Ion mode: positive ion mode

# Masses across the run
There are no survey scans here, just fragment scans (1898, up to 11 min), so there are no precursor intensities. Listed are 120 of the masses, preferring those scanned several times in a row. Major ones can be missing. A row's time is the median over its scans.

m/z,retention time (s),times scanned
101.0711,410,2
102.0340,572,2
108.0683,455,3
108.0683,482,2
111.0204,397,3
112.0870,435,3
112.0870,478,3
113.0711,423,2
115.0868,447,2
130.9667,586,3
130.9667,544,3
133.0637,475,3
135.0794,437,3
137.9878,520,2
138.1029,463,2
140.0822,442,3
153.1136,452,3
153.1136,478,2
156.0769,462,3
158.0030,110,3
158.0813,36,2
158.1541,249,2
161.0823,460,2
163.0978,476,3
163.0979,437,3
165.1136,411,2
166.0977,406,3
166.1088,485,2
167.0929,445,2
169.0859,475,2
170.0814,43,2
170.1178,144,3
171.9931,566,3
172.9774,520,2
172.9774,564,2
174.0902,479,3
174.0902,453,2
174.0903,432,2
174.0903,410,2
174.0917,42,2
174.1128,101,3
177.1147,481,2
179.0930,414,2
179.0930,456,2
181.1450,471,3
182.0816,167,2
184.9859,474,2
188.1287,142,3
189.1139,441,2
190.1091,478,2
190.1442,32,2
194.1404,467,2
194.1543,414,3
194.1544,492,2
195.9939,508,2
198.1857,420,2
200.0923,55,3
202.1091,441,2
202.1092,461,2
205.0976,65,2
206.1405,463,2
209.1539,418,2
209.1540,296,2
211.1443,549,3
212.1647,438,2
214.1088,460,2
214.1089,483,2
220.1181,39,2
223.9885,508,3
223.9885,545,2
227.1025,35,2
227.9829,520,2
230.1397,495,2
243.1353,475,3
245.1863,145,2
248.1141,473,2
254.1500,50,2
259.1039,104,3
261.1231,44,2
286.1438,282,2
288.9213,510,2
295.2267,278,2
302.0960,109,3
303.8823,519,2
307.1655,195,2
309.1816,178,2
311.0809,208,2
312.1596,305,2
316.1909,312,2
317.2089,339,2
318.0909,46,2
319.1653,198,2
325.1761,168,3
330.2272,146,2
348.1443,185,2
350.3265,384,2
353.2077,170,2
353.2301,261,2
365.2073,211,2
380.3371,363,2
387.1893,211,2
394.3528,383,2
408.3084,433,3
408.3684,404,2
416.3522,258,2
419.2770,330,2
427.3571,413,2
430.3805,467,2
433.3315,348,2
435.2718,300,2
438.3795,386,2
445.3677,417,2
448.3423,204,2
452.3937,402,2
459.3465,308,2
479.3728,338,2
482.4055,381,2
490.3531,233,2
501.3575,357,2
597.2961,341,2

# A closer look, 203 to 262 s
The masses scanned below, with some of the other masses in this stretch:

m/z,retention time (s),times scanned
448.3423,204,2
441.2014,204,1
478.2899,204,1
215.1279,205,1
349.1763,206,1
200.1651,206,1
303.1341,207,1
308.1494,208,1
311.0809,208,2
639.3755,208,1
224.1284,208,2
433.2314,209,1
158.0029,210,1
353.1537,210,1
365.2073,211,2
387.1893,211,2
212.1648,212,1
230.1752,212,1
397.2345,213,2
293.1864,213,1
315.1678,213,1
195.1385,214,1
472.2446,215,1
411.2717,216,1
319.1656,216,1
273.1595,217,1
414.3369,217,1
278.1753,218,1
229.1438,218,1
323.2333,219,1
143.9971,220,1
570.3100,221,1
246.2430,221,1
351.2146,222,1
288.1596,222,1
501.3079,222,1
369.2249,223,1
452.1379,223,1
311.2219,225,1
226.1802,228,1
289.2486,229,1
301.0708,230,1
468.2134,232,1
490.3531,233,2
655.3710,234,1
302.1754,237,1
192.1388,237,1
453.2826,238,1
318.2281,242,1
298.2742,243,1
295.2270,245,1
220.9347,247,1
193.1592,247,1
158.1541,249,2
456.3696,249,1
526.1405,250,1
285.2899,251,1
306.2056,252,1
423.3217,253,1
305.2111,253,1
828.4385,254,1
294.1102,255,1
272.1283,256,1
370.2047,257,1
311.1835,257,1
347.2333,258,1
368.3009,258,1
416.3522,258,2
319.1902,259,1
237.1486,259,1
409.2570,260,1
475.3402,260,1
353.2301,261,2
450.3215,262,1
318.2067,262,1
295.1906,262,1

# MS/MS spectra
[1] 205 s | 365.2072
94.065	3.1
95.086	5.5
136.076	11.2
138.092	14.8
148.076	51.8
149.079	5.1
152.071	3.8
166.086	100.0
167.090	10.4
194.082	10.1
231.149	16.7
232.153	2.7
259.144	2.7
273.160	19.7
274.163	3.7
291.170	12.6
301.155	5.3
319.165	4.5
Best ion formula, uncertain: C19H29N2O5+. (p = 0.75).
Peak assignments:
- 319.165 C17H23N2O4+ (C2H6O lost)
- 301.155 C17H21N2O3+
- 291.170 C16H23N2O3+ (C3H6O2 lost)
- 273.160 C16H21N2O2+ (C3H8O3 lost)
- 231.149 C14H19N2O+ (C5H10O4 lost)
- 194.082 C10H12NO3+ (C9H17NO2 lost)
- 166.086 C9H12NO2+ (C10H17NO3 lost)
- 148.076 C9H10NO+
- 138.092 C8H12NO+
- 136.076 C8H10NO+
- 95.086 C7H11+

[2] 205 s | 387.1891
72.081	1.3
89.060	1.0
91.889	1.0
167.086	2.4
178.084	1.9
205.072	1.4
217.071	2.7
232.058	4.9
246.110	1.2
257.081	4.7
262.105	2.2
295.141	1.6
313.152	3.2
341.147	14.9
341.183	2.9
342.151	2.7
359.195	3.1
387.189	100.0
Ion C19H28N2NaO5+, likely [M+Na]+ of C19H28N2O5; structure open. (p = 0.84).
Peak assignments:
- 387.189 C19H28N2NaO5+ (precursor)
- 359.195 C18H28N2NaO4+ (CO lost)
- 341.183 C18H26N2NaO3+ (CH2O2 lost)
- 341.147 C17H22N2NaO4+ (C2H6O lost)
- 313.152 C16H22N2NaO3+ (C3H6O2 lost)
- 295.141 C16H20N2NaO2+ (C3H8O3 lost)
- 262.105 C12H17NNaO4+ (C7H11NO lost)
- 246.110 C12H17NNaO3+ (C7H11NO2 lost)
- 232.058 C10H11NNaO4+ (C9H17NO lost)
- 217.071 C10H12NNaO3+•
- 178.084 C8H13NNaO2+
- 167.086 C13H11+
- 72.081 C4H10N+

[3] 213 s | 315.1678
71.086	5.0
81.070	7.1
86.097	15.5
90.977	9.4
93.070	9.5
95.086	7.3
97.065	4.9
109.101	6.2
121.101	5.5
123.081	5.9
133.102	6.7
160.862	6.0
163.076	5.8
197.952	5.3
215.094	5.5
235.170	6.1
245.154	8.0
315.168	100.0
The ion is C16H24N2NaO3+. This ion alone may not settle the call. (p = 0.96).
Peak assignments:
- 315.168 C16H24N2NaO3+ (precursor)
- 245.154 C16H21O2+ (H3N2NaO lost)
- 235.170 C15H23O2+ (CHN2NaO lost)
- 215.094 C13H13NO2+•
- 163.076 C10H11O2+ (C6H13N2NaO lost)
- 133.102 C10H13+ (C6H11N2NaO3 lost)
- 123.081 C8H11O+ (C8H13N2NaO2 lost)
- 121.101 C9H13+ (C7H11N2NaO3 lost)
- 109.101 C8H13+
- 97.065 C6H9O+
- 95.086 C7H11+
- 93.070 C7H9+
- 86.097 C5H12N+
- 81.070 C6H9+
- 71.086 C5H11+

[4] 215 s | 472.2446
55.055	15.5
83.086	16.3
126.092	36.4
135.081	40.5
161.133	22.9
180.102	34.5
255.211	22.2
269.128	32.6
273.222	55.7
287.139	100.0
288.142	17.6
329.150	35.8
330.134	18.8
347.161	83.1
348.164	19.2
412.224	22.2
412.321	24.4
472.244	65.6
Best ion formula, uncertain: C25H34N3O6+. (p = 0.59).
Peak assignments:
- 472.244 C25H34N3O6+ (precursor)
- 412.224 C23H30N3O4+ (C2H4O2 lost)
- 347.161 C18H23N2O5+ (C7H11NO lost)
- 330.134 C18H20NO5+ (C7H14N2O lost)
- 329.150 C18H21N2O4+ (C7H13NO2 lost)
- 287.139 C16H19N2O3+ (C9H15NO3 lost)
- 273.222 C19H29O+ (C6H5N3O5 lost)
- 269.128 C16H17N2O2+
- 255.211 C19H27+
- 180.102 C10H14NO2+
- 161.133 C12H17+
- 135.081 C9H11O+
- 126.092 C7H12NO+
- 83.086 C6H11+
- 55.055 C4H7+

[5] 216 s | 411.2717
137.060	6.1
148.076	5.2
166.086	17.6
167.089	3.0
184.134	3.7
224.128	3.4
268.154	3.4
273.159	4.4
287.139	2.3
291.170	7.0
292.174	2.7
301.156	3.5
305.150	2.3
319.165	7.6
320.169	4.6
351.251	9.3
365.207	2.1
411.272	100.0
Best ion formula, uncertain: C21H40NaO6+.

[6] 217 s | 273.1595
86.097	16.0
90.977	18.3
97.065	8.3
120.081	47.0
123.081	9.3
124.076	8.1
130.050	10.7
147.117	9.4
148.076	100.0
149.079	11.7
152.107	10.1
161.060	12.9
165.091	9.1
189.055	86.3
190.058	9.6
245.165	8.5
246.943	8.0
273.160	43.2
Best ion formula, uncertain: C16H21N2O2+. This scan alone may not settle the call. (p = 0.72).
Peak assignments:
- 273.160 C16H21N2O2+ (precursor)
- 245.165 C15H21N2O+ (CO lost)
- 165.091 C10H13O2+ (C6H8N2 lost)
- 161.060 C10H9O2+ (C6H12N2 lost)
- 152.107 C9H14NO+ (C7H7NO lost)
- 148.076 C9H10NO+ (C7H11NO lost)
- 147.117 C11H15+ (C5H6N2O2 lost)
- 124.076 C7H10NO+ (C9H11NO lost)
- 123.081 C8H11O+ (C8H10N2O lost)
- 120.081 C8H10N+ (C8H11NO2 lost)
- 97.065 C6H9O+ (C10H12N2O lost)
- 86.097 C5H12N+ (C11H9NO2 lost)

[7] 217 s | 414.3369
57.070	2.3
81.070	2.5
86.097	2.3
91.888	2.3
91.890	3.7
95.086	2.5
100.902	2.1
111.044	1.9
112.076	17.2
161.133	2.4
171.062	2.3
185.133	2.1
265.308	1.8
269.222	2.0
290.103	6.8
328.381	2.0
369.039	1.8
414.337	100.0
The ion is C27H44NO2+. (p = 0.93). Class: Steroids and steroid derivatives.
Ranked candidates for C27H43NO2 [M+H]+:
- CC(C)CCCC(C)C1CCC2C3CC(=O)C4=CC(=NO)CCC4(C)C3CCC12C: 10%
- CC(C)CCCC(C)C1CCC2C3CC(=O)C4=CC(N=O)CCC4(C)C3CCC12C: 9%
- CC(C)CCCC(C)C1CCC2C3CC(=O)C4=CNC(=O)CCC4(C)C3CCC12C: 5%
- CC(CN1CCCC(=O)C1)C1CCC2C3CC=C4CC(O)CCC4(C)C3CCC12C: 5%
- CC(CC1CCN(C)C1=O)C1CCC2C3CC=C4CC(O)CCC4(C)C3CCC12C: 4%
- other: 67%
Peak assignments:
- 414.337 C27H44NO2+ (precursor)
- 185.133 C14H17+
- 161.133 C12H17+
- 112.076 C6H10NO+
- 111.044 C6H7O2+
- 95.086 C7H11+
- 86.097 C5H12N+
- 81.070 C6H9+
- 57.070 C4H9+

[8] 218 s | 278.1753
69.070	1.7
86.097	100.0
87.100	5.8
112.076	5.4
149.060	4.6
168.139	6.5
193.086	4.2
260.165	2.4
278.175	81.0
The ion is C16H24NO3+. (p = 1.00). Class: Piperidines.
Peak assignments:
- 278.175 C16H24NO3+ (precursor)
- 193.086 C11H13O3+ (C5H11N lost)
- 168.139 C10H18NO+ (C6H6O2 lost)
- 149.060 C9H9O2+ (C7H15NO lost)
- 112.076 C6H10NO+ (C10H14O2 lost)
- 86.097 C5H12N+ (C11H12O3 lost)

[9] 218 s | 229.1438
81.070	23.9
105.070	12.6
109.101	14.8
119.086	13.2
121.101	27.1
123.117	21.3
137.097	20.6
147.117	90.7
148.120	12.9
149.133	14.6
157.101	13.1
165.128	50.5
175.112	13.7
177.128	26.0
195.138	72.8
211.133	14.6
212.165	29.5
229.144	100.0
Tentatively the lipid FA 12:2;O2 (C12H20O4, [M+H]+). (p = 0.65).
Peak assignments:
- 229.144 C12H21O4+ (precursor)
- 211.133 C12H19O3+ (H2O lost)
- 175.112 C12H15O+ (3 H2O lost)
- 165.128 C11H17O+ (CH2O2 + H2O lost)
- 157.101 C12H13+
- 149.133 C11H17+ (CH4O4 lost)
- 147.117 C11H15+
- 137.097 C9H13O+ (C3H8O3 lost)
- 123.117 C9H15+ (C3H6O4 lost)
- 121.101 C9H13+ (C3H8O4 lost)
- 119.086 C9H11+
- 109.101 C8H13+ (C4H8O4 lost)
- 105.070 C8H9+
- 81.070 C6H9+ (C6H12O4 lost)

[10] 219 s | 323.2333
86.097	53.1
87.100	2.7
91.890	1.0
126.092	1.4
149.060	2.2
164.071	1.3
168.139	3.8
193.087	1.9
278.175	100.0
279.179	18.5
Level 4: C18H30N2O3 | [M+H]+.
Peak assignments:
- 278.175 C16H24NO3+ (C2H7N lost)
- 86.097 C5H12N+

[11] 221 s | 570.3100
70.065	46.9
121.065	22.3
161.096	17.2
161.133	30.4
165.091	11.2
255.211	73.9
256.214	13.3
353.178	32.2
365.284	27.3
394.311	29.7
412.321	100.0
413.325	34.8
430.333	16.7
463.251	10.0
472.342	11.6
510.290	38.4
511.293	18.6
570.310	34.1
Ion C29H48NO8S+, likely [M+H]+ of C29H47NO8S; structure open. (p = 0.94).
Peak assignments:
- 570.310 C29H48NO8S+ (precursor)
- 510.290 C27H44NO6S+ (C2H4O2 lost)
- 472.342 C29H46NO4+ (H2O4S lost)
- 463.251 C26H39O5S+ (C3H9NO3 lost)
- 430.333 C27H44NO3+ (C2H4O5S lost)
- 412.321 C27H42NO2+ (C2H6O6S lost)
- 394.311 C27H40NO+
- 365.284 C26H37O+
- 353.178 C19H29O4S+
- 255.211 C19H27+
- 165.091 C10H13O2+
- 161.133 C12H17+
- 161.096 C11H13O+
- 121.065 C8H9O+
- 70.065 C4H8N+

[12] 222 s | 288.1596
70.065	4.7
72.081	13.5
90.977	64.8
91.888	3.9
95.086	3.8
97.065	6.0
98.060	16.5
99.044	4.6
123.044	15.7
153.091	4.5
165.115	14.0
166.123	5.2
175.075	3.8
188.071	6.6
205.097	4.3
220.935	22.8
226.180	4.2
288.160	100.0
Ion C17H22NO3+, likely [M+H]+ of C17H21NO3; structure open.

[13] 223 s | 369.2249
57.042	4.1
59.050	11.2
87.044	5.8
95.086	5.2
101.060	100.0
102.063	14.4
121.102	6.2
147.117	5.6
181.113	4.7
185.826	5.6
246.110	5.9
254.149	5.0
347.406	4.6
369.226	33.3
Ion C18H34NaO6+, likely [M+Na]+ of C18H34O6; structure open. This ion alone may not settle the call. (p = 0.90).
Peak assignments:
- 369.226 C18H34NaO6+ (precursor)
- 147.117 C11H15+
- 121.102 C9H13+
- 101.060 C5H9O2+
- 95.086 C7H11+
- 87.044 C4H7O2+
- 59.050 C3H7O+

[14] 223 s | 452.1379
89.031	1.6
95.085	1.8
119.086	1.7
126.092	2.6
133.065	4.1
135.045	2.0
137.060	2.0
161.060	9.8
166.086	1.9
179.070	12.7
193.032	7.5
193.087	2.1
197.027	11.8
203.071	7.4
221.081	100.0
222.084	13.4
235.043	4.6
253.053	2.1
Best ion formula, uncertain: C21H26NO8S+. (p = 0.59).
Peak assignments:
- 235.043 C12H11O3S+
- 221.081 C12H13O4+
- 203.071 C12H11O3+
- 197.027 C9H9O3S+
- 193.032 C10H9O2S+
- 179.070 C10H11O3+
- 161.060 C10H9O2+
- 133.065 C9H9O+

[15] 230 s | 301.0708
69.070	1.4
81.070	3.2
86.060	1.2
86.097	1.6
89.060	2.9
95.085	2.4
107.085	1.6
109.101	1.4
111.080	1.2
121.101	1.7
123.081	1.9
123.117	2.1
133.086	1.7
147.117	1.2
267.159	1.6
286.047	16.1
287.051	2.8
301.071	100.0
The ion is C16H13O6+.

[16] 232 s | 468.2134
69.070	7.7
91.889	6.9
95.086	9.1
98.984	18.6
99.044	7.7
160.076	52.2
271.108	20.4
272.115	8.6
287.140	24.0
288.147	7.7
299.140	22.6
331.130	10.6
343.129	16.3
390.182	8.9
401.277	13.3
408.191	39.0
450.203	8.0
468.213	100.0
Ion C25H30N3O6+, likely [M+H]+ of C25H29N3O6; structure open. (p = 0.93). Class: Tetrapyrroles and derivatives.
Peak assignments:
- 468.213 C25H30N3O6+ (precursor)
- 450.203 C25H28N3O5+ (H2O lost)
- 408.191 C23H26N3O4+ (C2H4O2 lost)
- 390.182 C23H24N3O3+ (C2H6O3 lost)
- 343.129 C18H19N2O5+ (C7H11NO lost)
- 331.130 C17H19N2O5+ (C8H11NO lost)
- 299.140 C17H19N2O3+ (C8H11NO3 lost)
- 288.147 C16H20N2O3+•
- 287.140 C16H19N2O3+ (C9H11NO3 lost)
- 272.115 C15H16N2O3+•
- 271.108 C15H15N2O3+ (C10H15NO3 lost)
- 160.076 C10H10NO+
- 99.044 C5H7O2+
- 95.086 C7H11+
- 69.070 C5H9+

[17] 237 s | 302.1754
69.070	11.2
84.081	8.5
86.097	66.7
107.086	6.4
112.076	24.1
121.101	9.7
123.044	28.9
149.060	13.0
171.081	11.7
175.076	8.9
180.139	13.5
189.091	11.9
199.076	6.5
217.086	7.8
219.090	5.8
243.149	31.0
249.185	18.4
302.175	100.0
Ion C18H24NO3+, likely [M+H]+ of C18H23NO3; structure open. (p = 0.90).
Ranked candidates for C18H23NO3 [M+H]+:
- O=C(C=CC=CCCc1ccc(O)c(O)c1)N1CCCCC1 (in silico): 22%
- other: 78%
Peak assignments:
- 302.175 C18H24NO3+ (precursor)
- 217.086 C13H13O3+ (C5H11N lost)
- 199.076 C13H11O2+ (C5H13NO lost)
- 189.091 C12H13O2+ (C6H11NO lost)
- 180.139 C11H18NO+ (C7H6O2 lost)
- 175.076 C11H11O2+ (C7H13NO lost)
- 171.081 C12H11O+ (C6H13NO2 lost)
- 149.060 C9H9O2+ (C9H15NO lost)
- 123.044 C7H7O2+ (C11H17NO lost)
- 121.101 C9H13+ (C9H11NO3 lost)
- 112.076 C6H10NO+ (C12H14O2 lost)
- 107.086 C8H11+ (C10H13NO3 lost)
- 86.097 C5H12N+
- 84.081 C5H10N+
- 69.070 C5H9+

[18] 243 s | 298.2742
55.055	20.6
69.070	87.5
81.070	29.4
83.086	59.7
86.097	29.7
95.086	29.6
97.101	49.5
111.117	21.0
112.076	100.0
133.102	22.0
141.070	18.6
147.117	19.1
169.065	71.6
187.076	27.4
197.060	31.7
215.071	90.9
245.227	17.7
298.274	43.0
The ion is C18H36NO2+. (p = 0.91).
Peak assignments:
- 298.274 C18H36NO2+ (precursor)
- 245.227 C18H29+ (2 H2O + NH3 lost)
- 147.117 C11H15+
- 133.102 C10H13+
- 112.076 C6H10NO+ (C12H26O lost)
- 111.117 C8H15+ (C10H21NO2 lost)
- 97.101 C7H13+
- 95.086 C7H11+
- 86.097 C5H12N+
- 83.086 C6H11+
- 81.070 C6H9+
- 69.070 C5H9+
- 55.055 C4H7+

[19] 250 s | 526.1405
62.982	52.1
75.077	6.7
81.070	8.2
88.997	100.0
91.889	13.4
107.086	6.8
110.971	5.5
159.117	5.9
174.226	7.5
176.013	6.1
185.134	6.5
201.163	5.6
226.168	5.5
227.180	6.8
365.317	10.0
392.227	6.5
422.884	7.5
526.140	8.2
By mass alone: 159.117 C12H15+, 107.086 C8H11+, 81.070 C6H9+.

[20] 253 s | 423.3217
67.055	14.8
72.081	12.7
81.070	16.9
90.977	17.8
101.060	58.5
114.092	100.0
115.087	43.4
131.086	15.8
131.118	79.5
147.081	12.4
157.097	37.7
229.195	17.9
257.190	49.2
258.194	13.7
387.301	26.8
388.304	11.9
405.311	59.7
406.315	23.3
Ion C24H43N2O4+, likely [M+H]+ of C24H42N2O4; structure open. (p = 0.86).
Peak assignments:
- 405.311 C24H41N2O3+ (H2O lost)
- 387.301 C24H39N2O2+ (2 H2O lost)
- 229.195 C17H25+ (C7H18N2O4 lost)
- 157.097 C7H13N2O2+
- 147.081 C10H11O+
- 131.118 C6H15N2O+
- 131.086 C10H11+
- 115.087 C5H11N2O+
- 114.092 C6H12NO+
- 101.060 C5H9O2+
- 81.070 C6H9+
- 72.081 C4H10N+
- 67.055 C5H7+

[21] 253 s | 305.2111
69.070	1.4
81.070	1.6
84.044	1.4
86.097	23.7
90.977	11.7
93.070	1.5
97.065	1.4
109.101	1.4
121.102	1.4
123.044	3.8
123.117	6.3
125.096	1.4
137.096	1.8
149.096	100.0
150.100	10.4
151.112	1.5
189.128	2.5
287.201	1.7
By mass alone: 149.096 C10H13O+, 123.117 C9H15+, 86.097 C5H12N+.

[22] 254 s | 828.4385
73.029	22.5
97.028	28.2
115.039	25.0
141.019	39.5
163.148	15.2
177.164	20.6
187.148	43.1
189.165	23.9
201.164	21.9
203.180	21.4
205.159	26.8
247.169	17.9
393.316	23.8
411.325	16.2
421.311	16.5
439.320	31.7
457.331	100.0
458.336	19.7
Ion C41H66NO16+, likely [M+NH4]+ of C41H62O16; structure open. (p = 0.96).
Peak assignments:
- 457.331 C29H45O4+
- 439.320 C29H43O3+
- 421.311 C29H41O2+
- 411.325 C28H43O2+
- 393.316 C28H41O+
- 247.169 C16H23O2+
- 205.159 C14H21O+
- 203.180 C15H23+
- 201.164 C15H21+
- 189.165 C14H21+
- 187.148 C14H19+
- 177.164 C13H21+
- 163.148 C12H19+
- 141.019 C6H5O4+
- 115.039 C5H7O3+
- 97.028 C5H5O2+
- 73.029 C3H5O2+

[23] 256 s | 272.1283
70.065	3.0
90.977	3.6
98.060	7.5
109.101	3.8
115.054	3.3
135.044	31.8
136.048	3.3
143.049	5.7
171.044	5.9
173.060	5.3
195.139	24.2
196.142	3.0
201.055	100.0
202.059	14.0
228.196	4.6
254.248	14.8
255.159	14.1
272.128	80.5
Formula C16H17NO3, ion [M+H]+. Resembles Piperyline (C1CCN(C(=O)C=CC=Cc2ccc3c(c2)OCO3)C1) but not peak for peak; possibly an isomer. (Benzodioxoles).
Peak assignments:
- 272.128 C16H18NO3+ (precursor)
- 201.055 C12H9O3+ (C4H9N lost)
- 173.060 C11H9O2+ (C5H9NO lost)
- 171.044 C11H7O2+ (C5H11NO lost)
- 143.049 C10H7O+ (C6H11NO2 lost)
- 135.044 C8H7O2+ (C8H11NO lost)
- 115.054 C9H7+ (C7H11NO3 lost)
- 98.060 C5H8NO+ (C11H10O2 lost)

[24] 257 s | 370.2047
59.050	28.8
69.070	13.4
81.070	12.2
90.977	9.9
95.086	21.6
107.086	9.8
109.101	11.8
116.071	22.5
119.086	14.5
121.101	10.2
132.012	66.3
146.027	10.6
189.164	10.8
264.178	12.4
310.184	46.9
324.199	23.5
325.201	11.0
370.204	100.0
Ion C19H32NO4S+, likely [M+H]+ of C19H31NO4S; structure open. (p = 0.85). Class: Carboxylic acids and derivatives.
Peak assignments:
- 370.204 C19H32NO4S+ (precursor)
- 324.199 C18H30NO2S+ (CH2O2 lost)
- 310.184 C17H28NO2S+ (C2H4O2 lost)
- 264.178 C16H26NS+ (C3H6O4 lost)
- 189.164 C14H21+ (C5H11NO4S lost)
- 146.027 C5H8NO2S+
- 132.012 C4H6NO2S+
- 121.101 C9H13+
- 119.086 C9H11+
- 116.071 C5H10NO2+
- 109.101 C8H13+
- 107.086 C8H11+
- 95.086 C7H11+
- 81.070 C6H9+
- 69.070 C5H9+
- 59.050 C3H7O+

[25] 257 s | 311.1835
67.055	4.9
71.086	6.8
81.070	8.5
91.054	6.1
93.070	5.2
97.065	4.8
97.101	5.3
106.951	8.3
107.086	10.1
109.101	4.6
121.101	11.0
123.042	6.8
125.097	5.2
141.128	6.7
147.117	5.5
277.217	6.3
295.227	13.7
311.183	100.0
By mass alone: 147.117 C11H15+, 141.128 C9H17O+, 125.097 C8H13O+, 121.101 C9H13+, 109.101 C8H13+, 107.086 C8H11+, 97.101 C7H13+, 97.065 C6H9O+, 93.070 C7H9+, 91.054 C7H7+, 81.070 C6H9+, 71.086 C5H11+, 67.055 C5H7+.

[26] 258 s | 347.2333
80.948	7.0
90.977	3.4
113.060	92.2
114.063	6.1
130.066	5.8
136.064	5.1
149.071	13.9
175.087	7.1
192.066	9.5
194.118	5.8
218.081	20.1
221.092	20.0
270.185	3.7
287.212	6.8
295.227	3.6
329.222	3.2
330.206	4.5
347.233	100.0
Ion C20H31N2O3+, likely [M+H]+ of C20H30N2O3; structure open. (p = 0.84).
Peak assignments:
- 347.233 C20H31N2O3+ (precursor)
- 330.206 C20H28NO3+ (NH3 lost)
- 287.212 C18H27N2O+ (C2H4O2 lost)
- 270.185 C18H24NO+ (C2H7NO2 lost)
- 221.092 C11H13N2O3+ (C9H18 lost)
- 218.081 C12H12NO3+ (C8H19N lost)
- 194.118 C11H16NO2+ (C9H15NO lost)
- 192.066 C10H10NO3+ (C10H21N lost)
- 175.087 C10H11N2O+ (C10H20O2 lost)
- 149.071 C8H9N2O+ (C12H22O2 lost)
- 130.066 C9H8N+
- 113.060 C6H9O2+

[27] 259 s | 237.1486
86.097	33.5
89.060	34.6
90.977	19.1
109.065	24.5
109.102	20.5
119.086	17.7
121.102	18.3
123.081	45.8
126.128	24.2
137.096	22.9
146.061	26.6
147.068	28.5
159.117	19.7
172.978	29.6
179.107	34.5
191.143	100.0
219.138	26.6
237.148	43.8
Precursor loses H2O to 219.138, CH2O2 to 191.143. By mass alone: 159.117 C12H15+, 137.096 C9H13O+, 126.128 C8H16N+, 123.081 C8H11O+, 121.102 C9H13+, 119.086 C9H11+, 109.102 C8H13+, 109.065 C7H9O+, 89.060 C4H9O2+, 86.097 C5H12N+.

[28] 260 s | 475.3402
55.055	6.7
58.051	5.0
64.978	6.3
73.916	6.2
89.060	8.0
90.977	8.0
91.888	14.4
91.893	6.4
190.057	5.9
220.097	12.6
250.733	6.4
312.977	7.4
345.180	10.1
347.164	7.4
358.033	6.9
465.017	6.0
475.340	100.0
Best ion formula, uncertain: C27H48NaO5+. This scan alone may not settle the call.

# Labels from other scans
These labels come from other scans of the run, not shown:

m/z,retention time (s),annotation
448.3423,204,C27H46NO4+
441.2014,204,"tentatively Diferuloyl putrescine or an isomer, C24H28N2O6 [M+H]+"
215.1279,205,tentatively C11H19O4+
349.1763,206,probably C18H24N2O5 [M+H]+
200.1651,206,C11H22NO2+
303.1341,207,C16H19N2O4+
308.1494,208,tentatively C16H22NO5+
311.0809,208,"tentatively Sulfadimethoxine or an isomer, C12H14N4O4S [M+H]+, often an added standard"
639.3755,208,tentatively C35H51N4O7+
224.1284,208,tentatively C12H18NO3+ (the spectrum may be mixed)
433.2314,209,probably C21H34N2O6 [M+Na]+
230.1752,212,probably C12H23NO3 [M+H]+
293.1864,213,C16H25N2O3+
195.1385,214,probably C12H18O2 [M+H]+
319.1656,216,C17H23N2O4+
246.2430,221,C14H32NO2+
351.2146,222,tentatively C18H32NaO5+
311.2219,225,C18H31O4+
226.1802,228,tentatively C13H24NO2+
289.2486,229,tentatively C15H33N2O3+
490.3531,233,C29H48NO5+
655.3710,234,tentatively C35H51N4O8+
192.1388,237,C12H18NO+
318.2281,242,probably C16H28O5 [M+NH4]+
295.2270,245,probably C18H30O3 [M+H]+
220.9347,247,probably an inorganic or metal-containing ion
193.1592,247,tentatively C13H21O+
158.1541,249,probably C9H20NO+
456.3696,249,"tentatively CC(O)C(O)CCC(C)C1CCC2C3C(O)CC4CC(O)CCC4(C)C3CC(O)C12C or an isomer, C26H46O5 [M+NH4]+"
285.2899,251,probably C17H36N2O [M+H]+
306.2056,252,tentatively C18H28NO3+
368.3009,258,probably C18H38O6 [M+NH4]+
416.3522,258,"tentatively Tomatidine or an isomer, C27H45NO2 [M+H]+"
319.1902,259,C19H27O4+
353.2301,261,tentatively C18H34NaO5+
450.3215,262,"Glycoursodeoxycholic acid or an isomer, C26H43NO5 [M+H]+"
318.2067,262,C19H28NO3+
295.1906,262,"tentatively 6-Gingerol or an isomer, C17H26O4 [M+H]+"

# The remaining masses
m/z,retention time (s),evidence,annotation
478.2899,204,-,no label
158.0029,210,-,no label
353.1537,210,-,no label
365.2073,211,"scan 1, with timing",probably [M+H]+ of the molecule that gives 387.1893 (C19H28N2O5)
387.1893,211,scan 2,probably C19H28N2O5 [M+Na]+
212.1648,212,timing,probably [M+NH4]+ of the molecule that gives 195.1385 (C12H18O2)
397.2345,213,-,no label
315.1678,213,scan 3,probably C16H24N2NaO3+
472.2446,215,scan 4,tentatively C25H34N3O6+
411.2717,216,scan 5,tentatively C21H40NaO6+
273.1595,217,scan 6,tentatively C16H21N2O2+
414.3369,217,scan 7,C27H44NO2+
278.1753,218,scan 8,C16H24NO3+
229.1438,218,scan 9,"tentatively FA 12:2;O2, C12H20O4 [M+H]+"
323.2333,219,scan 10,probably C18H30N2O3 [M+H]+
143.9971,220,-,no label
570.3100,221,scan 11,probably C29H47NO8S [M+H]+
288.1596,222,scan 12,probably C17H21NO3 [M+H]+
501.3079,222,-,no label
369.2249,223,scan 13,probably C18H34O6 [M+Na]+
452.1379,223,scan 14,tentatively C21H26NO8S+
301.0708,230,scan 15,probably C16H13O6+
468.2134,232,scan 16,probably C25H29N3O6 [M+H]+
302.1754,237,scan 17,probably C18H23NO3 [M+H]+
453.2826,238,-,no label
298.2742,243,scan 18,C18H36NO2+
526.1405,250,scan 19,no label
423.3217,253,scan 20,probably C24H42N2O4 [M+H]+
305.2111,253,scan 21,no label
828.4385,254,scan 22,probably C41H62O16 [M+NH4]+
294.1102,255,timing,probably [M+Na]+ of the molecule that gives 272.1283 (tentatively Piperyline or an isomer)
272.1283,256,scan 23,"tentatively Piperyline or an isomer, C16H17NO3 [M+H]+"
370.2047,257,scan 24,probably C19H31NO4S [M+H]+
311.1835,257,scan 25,no label
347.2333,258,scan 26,probably C20H30N2O3 [M+H]+
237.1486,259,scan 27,no label
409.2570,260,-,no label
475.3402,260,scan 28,tentatively C27H48NaO5+

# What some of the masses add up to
- At 211 s, 2 masses probably come from one molecule, C19H28N2O5: 387.1893 [M+Na]+ and 365.2073 [M+H]+.
- At 214 s, 2 masses probably come from one molecule, C12H18O2: 195.1385 [M+H]+ and 212.1648 [M+NH4]+.
- At 256 s, 2 masses probably come from one molecule, tentatively Piperyline or an isomer (C16H17NO3): 272.1283 [M+H]+ and 294.1102 [M+Na]+.